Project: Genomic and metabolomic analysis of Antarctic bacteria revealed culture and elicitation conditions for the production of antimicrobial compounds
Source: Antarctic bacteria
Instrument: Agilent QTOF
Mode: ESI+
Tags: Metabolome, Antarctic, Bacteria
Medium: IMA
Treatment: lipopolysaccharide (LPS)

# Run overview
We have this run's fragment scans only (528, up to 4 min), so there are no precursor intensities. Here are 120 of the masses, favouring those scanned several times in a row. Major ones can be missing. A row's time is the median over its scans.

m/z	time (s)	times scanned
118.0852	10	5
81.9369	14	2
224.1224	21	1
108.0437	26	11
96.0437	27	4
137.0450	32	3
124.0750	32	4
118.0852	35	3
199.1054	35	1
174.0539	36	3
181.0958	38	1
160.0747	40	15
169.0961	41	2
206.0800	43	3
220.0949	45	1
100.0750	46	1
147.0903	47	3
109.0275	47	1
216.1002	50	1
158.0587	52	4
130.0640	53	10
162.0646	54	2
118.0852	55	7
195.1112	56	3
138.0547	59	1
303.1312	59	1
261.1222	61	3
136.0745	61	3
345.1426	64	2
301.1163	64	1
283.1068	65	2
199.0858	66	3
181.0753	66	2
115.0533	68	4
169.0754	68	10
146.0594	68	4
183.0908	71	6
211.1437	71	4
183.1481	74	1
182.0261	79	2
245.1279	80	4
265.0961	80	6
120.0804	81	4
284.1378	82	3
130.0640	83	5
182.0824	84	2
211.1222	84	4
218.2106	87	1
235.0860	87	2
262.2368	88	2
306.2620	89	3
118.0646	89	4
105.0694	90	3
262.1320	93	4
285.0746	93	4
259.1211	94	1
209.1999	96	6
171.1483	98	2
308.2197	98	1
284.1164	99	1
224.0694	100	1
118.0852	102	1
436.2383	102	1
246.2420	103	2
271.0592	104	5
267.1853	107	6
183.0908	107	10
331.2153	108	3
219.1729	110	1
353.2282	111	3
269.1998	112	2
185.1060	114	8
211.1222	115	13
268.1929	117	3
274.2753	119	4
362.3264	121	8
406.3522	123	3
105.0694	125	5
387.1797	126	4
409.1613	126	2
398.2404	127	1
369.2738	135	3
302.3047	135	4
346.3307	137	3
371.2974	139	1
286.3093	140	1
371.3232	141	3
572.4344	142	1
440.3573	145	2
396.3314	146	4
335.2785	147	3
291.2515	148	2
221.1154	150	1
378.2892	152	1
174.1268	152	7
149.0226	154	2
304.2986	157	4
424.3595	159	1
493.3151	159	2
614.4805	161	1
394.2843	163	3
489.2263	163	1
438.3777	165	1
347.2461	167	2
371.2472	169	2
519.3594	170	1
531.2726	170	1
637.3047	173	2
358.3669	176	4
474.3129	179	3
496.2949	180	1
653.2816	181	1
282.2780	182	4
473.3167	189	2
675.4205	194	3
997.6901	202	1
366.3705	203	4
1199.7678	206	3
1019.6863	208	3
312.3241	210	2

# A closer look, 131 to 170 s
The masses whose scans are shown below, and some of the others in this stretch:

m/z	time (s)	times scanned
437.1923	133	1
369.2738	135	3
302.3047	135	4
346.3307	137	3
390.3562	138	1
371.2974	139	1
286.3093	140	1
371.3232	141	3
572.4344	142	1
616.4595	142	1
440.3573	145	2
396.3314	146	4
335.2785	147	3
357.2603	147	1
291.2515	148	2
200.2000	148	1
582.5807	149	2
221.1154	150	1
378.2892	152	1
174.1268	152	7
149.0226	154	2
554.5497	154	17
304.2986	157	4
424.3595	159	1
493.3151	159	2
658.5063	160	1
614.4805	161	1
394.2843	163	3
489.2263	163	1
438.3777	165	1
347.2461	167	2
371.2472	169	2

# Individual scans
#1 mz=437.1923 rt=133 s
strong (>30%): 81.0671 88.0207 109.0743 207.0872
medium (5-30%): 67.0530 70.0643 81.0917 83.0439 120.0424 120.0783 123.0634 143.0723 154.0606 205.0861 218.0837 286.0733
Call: Ion formula probably C24H30NaO6+. This scan alone may not settle the call.
Ranked candidates for C24H30O6 [M+Na]+:
  Eplerenone, COC(=O)C1CC2=CC(=O)CCC2(C)C23OC2CC2(C)C(CCC24CCC(=O)O4)C13 (0.24)
  not listed (0.76)

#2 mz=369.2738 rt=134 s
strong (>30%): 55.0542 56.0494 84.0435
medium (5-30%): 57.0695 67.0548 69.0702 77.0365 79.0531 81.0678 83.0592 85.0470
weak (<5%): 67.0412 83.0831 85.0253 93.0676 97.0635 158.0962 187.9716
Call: Ion C20H37N2O4+, likely [M+H]+ of C20H36N2O4; structure open. Likely class: Carboxylic acids and derivatives.

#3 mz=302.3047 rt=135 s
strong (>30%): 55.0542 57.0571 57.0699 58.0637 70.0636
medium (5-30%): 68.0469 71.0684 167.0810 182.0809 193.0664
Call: Composition C18H40NO2+; not identified further. Likely class: Organonitrogen compounds.
Ranked candidates for C18H39NO2 [M+H]+:
  2,2'-(Tetradecylimino)diethanol, CCCCCCCCCCCCCCN(CCO)CCO (0.35)
  not listed (0.65)

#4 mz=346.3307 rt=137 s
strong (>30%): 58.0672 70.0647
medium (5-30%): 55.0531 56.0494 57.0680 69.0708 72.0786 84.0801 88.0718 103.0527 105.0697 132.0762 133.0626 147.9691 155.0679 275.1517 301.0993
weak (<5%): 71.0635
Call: Tentatively 2-[2-(2-hydroxyethoxy)ethyl-tetradecylamino]ethanol, CCCCCCCCCCCCCCN(CCO)CCOCCO or a related isomer (C20H43NO3, [M+H]+). This scan alone may not settle the call.

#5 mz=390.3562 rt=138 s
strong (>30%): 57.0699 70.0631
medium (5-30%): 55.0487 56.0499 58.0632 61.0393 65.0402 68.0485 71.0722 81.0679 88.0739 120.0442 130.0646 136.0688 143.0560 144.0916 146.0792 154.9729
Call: Small ions: 146.0792 C6H12NO3+, 88.0739 C4H10NO+, 57.0699 C4H9+, 56.0499 C3H6N+.

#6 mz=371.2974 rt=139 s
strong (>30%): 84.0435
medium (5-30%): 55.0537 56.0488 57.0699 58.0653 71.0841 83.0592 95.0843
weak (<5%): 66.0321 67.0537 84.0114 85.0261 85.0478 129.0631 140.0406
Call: Small ions: 71.0841 C5H11+, 58.0653 C3H8N+, 57.0699 C4H9+, 56.0488 C3H6N+, 55.0537 C4H7+.

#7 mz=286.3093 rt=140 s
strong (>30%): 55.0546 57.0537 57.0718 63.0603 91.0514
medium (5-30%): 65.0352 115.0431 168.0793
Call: Ion formula probably C18H40NO+. This scan alone may not settle the call. Some main peaks are unassigned, so the spectrum may be mixed.

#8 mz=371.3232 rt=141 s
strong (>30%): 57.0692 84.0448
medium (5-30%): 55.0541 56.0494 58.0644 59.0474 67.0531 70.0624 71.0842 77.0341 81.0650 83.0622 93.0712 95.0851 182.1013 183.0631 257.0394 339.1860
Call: Ion formula probably C21H43N2O3+. This scan alone may not settle the call.

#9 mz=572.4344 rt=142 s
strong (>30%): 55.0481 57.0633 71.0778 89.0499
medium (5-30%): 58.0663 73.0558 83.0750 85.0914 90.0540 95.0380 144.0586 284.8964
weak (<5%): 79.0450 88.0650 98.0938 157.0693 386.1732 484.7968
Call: Composition C28H62NO10+; not identified further. This scan alone may not settle the call. Some main peaks are unassigned, so the spectrum may be mixed.

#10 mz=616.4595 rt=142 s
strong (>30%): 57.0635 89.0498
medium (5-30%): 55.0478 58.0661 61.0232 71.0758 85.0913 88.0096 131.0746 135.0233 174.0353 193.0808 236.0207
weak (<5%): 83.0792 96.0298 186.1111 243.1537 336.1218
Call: Ion formula probably C30H66NO11+. This scan alone may not settle the call. Some main peaks are unassigned, so the spectrum may be mixed.

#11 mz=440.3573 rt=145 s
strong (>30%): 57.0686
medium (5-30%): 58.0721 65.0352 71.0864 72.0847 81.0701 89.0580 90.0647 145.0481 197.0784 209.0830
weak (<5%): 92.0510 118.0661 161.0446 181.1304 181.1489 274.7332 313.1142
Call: Tentatively CCCCCCCCCCOCCOCCOCCOCCOCCOCCO or a related isomer (C22H46O7, [M+NH4]+). This scan alone may not settle the call.

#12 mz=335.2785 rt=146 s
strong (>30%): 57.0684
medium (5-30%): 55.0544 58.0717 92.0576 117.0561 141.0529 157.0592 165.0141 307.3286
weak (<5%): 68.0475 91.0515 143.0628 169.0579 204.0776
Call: Ion C18H39O5+, likely [M+H]+ of C18H38O5; structure open. Likely class: Organooxygen compounds. This scan alone may not settle the call.
Ranked candidates for C18H38O5 [M+H]+:
  2-[2-[2-(2-decoxyethoxy)ethoxy]ethoxy]ethanol, CCCCCCCCCCOCCOCCOCCOCCO (0.42)
  2-[2-[2-[2-(3-methylnonoxy)ethoxy]ethoxy]ethoxy]ethanol, CCCCCCC(C)CCOCCOCCOCCOCCO (0.05)
  not listed (0.53)

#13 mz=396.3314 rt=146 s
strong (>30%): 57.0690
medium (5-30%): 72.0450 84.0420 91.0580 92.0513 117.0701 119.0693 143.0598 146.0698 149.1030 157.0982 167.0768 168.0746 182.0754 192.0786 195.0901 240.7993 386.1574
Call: Ion C20H46NO6+, likely [M+NH4]+ of C20H42O6; structure open. Likely class: Organooxygen compounds. This scan alone may not settle the call.

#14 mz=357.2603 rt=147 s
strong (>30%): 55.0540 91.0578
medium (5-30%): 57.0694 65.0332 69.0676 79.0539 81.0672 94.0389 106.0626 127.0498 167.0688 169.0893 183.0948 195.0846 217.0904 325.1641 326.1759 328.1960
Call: Comes out with scan 12, and the two masses fit one molecule, C18H38O5, as [M+H]+ there and [M+Na]+ here. Without that clue: Composition C20H37O5+; not identified further. This scan alone may not settle the call. Some main peaks are unassigned, so the spectrum may be mixed.

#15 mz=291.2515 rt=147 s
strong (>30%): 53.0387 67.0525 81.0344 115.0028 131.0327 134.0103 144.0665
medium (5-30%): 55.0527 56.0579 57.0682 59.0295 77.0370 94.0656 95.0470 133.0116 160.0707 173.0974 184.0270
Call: Ion formula probably C16H35O4+. This scan alone may not settle the call.

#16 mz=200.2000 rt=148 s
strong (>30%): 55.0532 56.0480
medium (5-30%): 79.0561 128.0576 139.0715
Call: Ion C12H26NO+, likely [M+H]+ of C12H25NO; structure open.
Ranked candidates for C12H25NO [M+H]+:
  CCC(CO)CC1CCCN(CC)C1 (in silico) (0.10)
  2-(methylamino)-1-(1,2,2,3-tetramethylcyclopentyl)ethanol, CNCC(O)C1(C)CCC(C)C1(C)C (0.06)
  not listed (0.84)

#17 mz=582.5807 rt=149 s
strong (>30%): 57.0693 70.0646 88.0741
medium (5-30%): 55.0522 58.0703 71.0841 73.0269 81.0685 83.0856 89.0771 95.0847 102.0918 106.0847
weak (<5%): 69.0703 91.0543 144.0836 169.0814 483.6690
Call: Small ions: 106.0847 C4H12NO2+, 88.0741 C4H10NO+, 71.0841 C5H11+, 70.0646 C4H8N+, 57.0693 C4H9+. Commonly read as 70.0646 (proline immonium), though other structures fit. Candidate ion formulas, none certain: C37H76NO3+ 0.80. The first would be C37H75NO3 as [M+H]+.

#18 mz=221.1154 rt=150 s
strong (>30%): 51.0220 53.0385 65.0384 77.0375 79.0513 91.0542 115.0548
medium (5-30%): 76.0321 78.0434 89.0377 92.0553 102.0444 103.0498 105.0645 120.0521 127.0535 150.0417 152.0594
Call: Ion C13H17O3+, likely [M+H]+ of C13H16O3; structure open.

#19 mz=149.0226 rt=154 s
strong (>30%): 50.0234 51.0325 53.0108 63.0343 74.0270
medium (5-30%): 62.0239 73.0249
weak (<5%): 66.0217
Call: Ion formula probably C8H5O3+. Some main peaks are unassigned, so the spectrum may be mixed.

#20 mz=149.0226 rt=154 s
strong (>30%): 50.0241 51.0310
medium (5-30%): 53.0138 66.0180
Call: Ion formula probably C8H5O3+. Some main peaks are unassigned, so the spectrum may be mixed.

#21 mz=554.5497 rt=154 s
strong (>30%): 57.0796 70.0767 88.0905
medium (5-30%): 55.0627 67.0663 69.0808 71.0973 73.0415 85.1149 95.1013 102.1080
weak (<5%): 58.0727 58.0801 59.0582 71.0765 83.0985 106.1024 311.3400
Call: Ion formula probably C35H72NO3+. This scan alone may not settle the call. Some main peaks are unassigned, so the spectrum may be mixed.

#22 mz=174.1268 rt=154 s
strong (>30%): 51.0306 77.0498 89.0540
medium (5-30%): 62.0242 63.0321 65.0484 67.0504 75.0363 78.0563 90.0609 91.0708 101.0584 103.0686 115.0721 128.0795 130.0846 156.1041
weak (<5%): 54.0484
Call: Composition C12H16N+; not identified further. This scan alone may not settle the call. Some main peaks are unassigned, so the spectrum may be mixed.

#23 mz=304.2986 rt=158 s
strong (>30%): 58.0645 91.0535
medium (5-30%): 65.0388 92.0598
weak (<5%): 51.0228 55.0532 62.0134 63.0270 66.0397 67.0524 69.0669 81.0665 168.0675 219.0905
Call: [M]+ of C21H38N; probably Benzododecinium, CCCCCCCCCCCC[N+](C)(C)Cc1ccccc1 or a near isomer. Likely class: Benzene and substituted derivatives.

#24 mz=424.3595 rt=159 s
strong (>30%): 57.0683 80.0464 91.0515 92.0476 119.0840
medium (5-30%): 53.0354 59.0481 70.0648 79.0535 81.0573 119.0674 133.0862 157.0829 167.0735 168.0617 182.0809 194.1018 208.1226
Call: Ion formula probably C22H50NO6+. This scan alone may not settle the call.

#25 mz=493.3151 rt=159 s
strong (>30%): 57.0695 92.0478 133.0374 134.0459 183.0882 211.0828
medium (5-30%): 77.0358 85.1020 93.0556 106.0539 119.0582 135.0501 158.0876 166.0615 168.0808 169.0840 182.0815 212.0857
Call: Small ions: 85.1020 C6H13+, 57.0695 C4H9+.

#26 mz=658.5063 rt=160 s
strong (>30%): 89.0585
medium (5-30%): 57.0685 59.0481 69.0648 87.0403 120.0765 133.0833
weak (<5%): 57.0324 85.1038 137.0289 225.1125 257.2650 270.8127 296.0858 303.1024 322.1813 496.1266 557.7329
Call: Ion formula probably C33H72NO11+.
Ranked candidates for C33H68O11 [M+NH4]+:
  C13-Alcohol-10-ethoxylate, CCCCCCCCCCCCCOCCOCCOCCOCCOCCOCCOCCOCCOCCOCCO (0.20)
  not listed (0.80)

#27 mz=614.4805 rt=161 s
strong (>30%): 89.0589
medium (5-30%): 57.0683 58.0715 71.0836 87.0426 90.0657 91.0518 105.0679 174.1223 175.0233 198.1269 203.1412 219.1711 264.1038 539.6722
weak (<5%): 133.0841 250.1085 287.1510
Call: Ion formula probably C31H68NO10+.
Ranked candidates for C31H64O10 [M+NH4]+:
  CCCCCCCCCCCCCOCCOCCOCCOCCOCCOCCOCCOCCOCCO (0.19)
  not listed (0.81)

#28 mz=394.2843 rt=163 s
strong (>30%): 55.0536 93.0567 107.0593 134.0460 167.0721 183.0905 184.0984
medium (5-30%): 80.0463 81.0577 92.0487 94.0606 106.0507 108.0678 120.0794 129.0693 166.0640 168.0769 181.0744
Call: Small ions: 55.0536 C4H7+.

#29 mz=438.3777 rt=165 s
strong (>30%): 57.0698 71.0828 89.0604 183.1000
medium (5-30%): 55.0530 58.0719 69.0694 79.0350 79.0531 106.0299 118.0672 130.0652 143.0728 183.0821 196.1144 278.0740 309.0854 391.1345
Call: Ion C23H52NO6+, likely [M+NH4]+ of C23H48O6; structure open. Likely class: Organooxygen compounds. This scan alone may not settle the call.
Ranked candidates for C23H48O6 [M+NH4]+:
  2-[2-[2-[2-(2-tridecoxyethoxy)ethoxy]ethoxy]ethoxy]ethanol, CCCCCCCCCCCCCOCCOCCOCCOCCOCCO (0.21)
  not listed (0.79)

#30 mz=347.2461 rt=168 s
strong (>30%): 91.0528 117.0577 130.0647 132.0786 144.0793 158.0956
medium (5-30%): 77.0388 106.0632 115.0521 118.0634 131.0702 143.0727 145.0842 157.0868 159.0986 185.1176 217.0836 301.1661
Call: Ion formula probably C24H31N2+.
Ranked candidates for C24H30N2 [M+H]+:
  CC1=CC(C)(C)Nc2ccc(C3(C)CC(C)(C)Nc4ccccc43)cc21 (0.16)
  not listed (0.84)

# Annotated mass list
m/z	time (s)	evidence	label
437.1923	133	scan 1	tentatively C24H30NaO6+
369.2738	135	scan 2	probably C20H36N2O4 [M+H]+
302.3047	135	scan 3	C18H40NO2+
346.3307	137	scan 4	tentatively 2-[2-(2-hydroxyethoxy)ethyl-tetradecylamino]ethanol or an isomer, C20H43NO3 [M+H]+, usually a lab contaminant
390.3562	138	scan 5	not assigned
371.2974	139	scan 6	not assigned
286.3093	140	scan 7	tentatively C18H40NO+ (the spectrum may be mixed)
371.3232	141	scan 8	tentatively C21H43N2O3+
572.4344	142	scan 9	probably C28H62NO10+ (the spectrum may be mixed)
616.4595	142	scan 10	tentatively C30H66NO11+ (the spectrum may be mixed)
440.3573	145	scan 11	tentatively CCCCCCCCCCOCCOCCOCCOCCOCCOCCO or an isomer, C22H46O7 [M+NH4]+, usually a lab contaminant
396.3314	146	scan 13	probably C20H42O6 [M+NH4]+
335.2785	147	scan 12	probably C18H38O5 [M+H]+
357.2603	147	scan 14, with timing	probably C20H37O5+ (the spectrum may be mixed), though it may just be [M+Na]+ of the molecule that gives 335.2785 (C18H38O5)
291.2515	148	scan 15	tentatively C16H35O4+
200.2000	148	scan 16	probably C12H25NO [M+H]+
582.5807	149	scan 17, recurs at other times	not assigned (perhaps background, or a peak's tail)
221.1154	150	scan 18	probably C13H16O3 [M+H]+
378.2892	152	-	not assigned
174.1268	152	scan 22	probably C12H16N+ (the spectrum may be mixed)
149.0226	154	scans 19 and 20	tentatively C8H5O3+ (the spectrum may be mixed)
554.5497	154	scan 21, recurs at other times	tentatively C35H72NO3+ (the spectrum may be mixed) (perhaps background, or a peak's tail)
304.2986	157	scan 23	likely Benzododecinium or an isomer, C21H38N [M]+, usually a lab contaminant
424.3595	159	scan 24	tentatively C22H50NO6+
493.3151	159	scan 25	not assigned
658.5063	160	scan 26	tentatively C33H72NO11+
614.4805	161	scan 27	tentatively C31H68NO10+
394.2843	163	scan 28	not assigned
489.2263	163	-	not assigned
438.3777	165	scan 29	probably C23H48O6 [M+NH4]+
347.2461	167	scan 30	tentatively C24H31N2+
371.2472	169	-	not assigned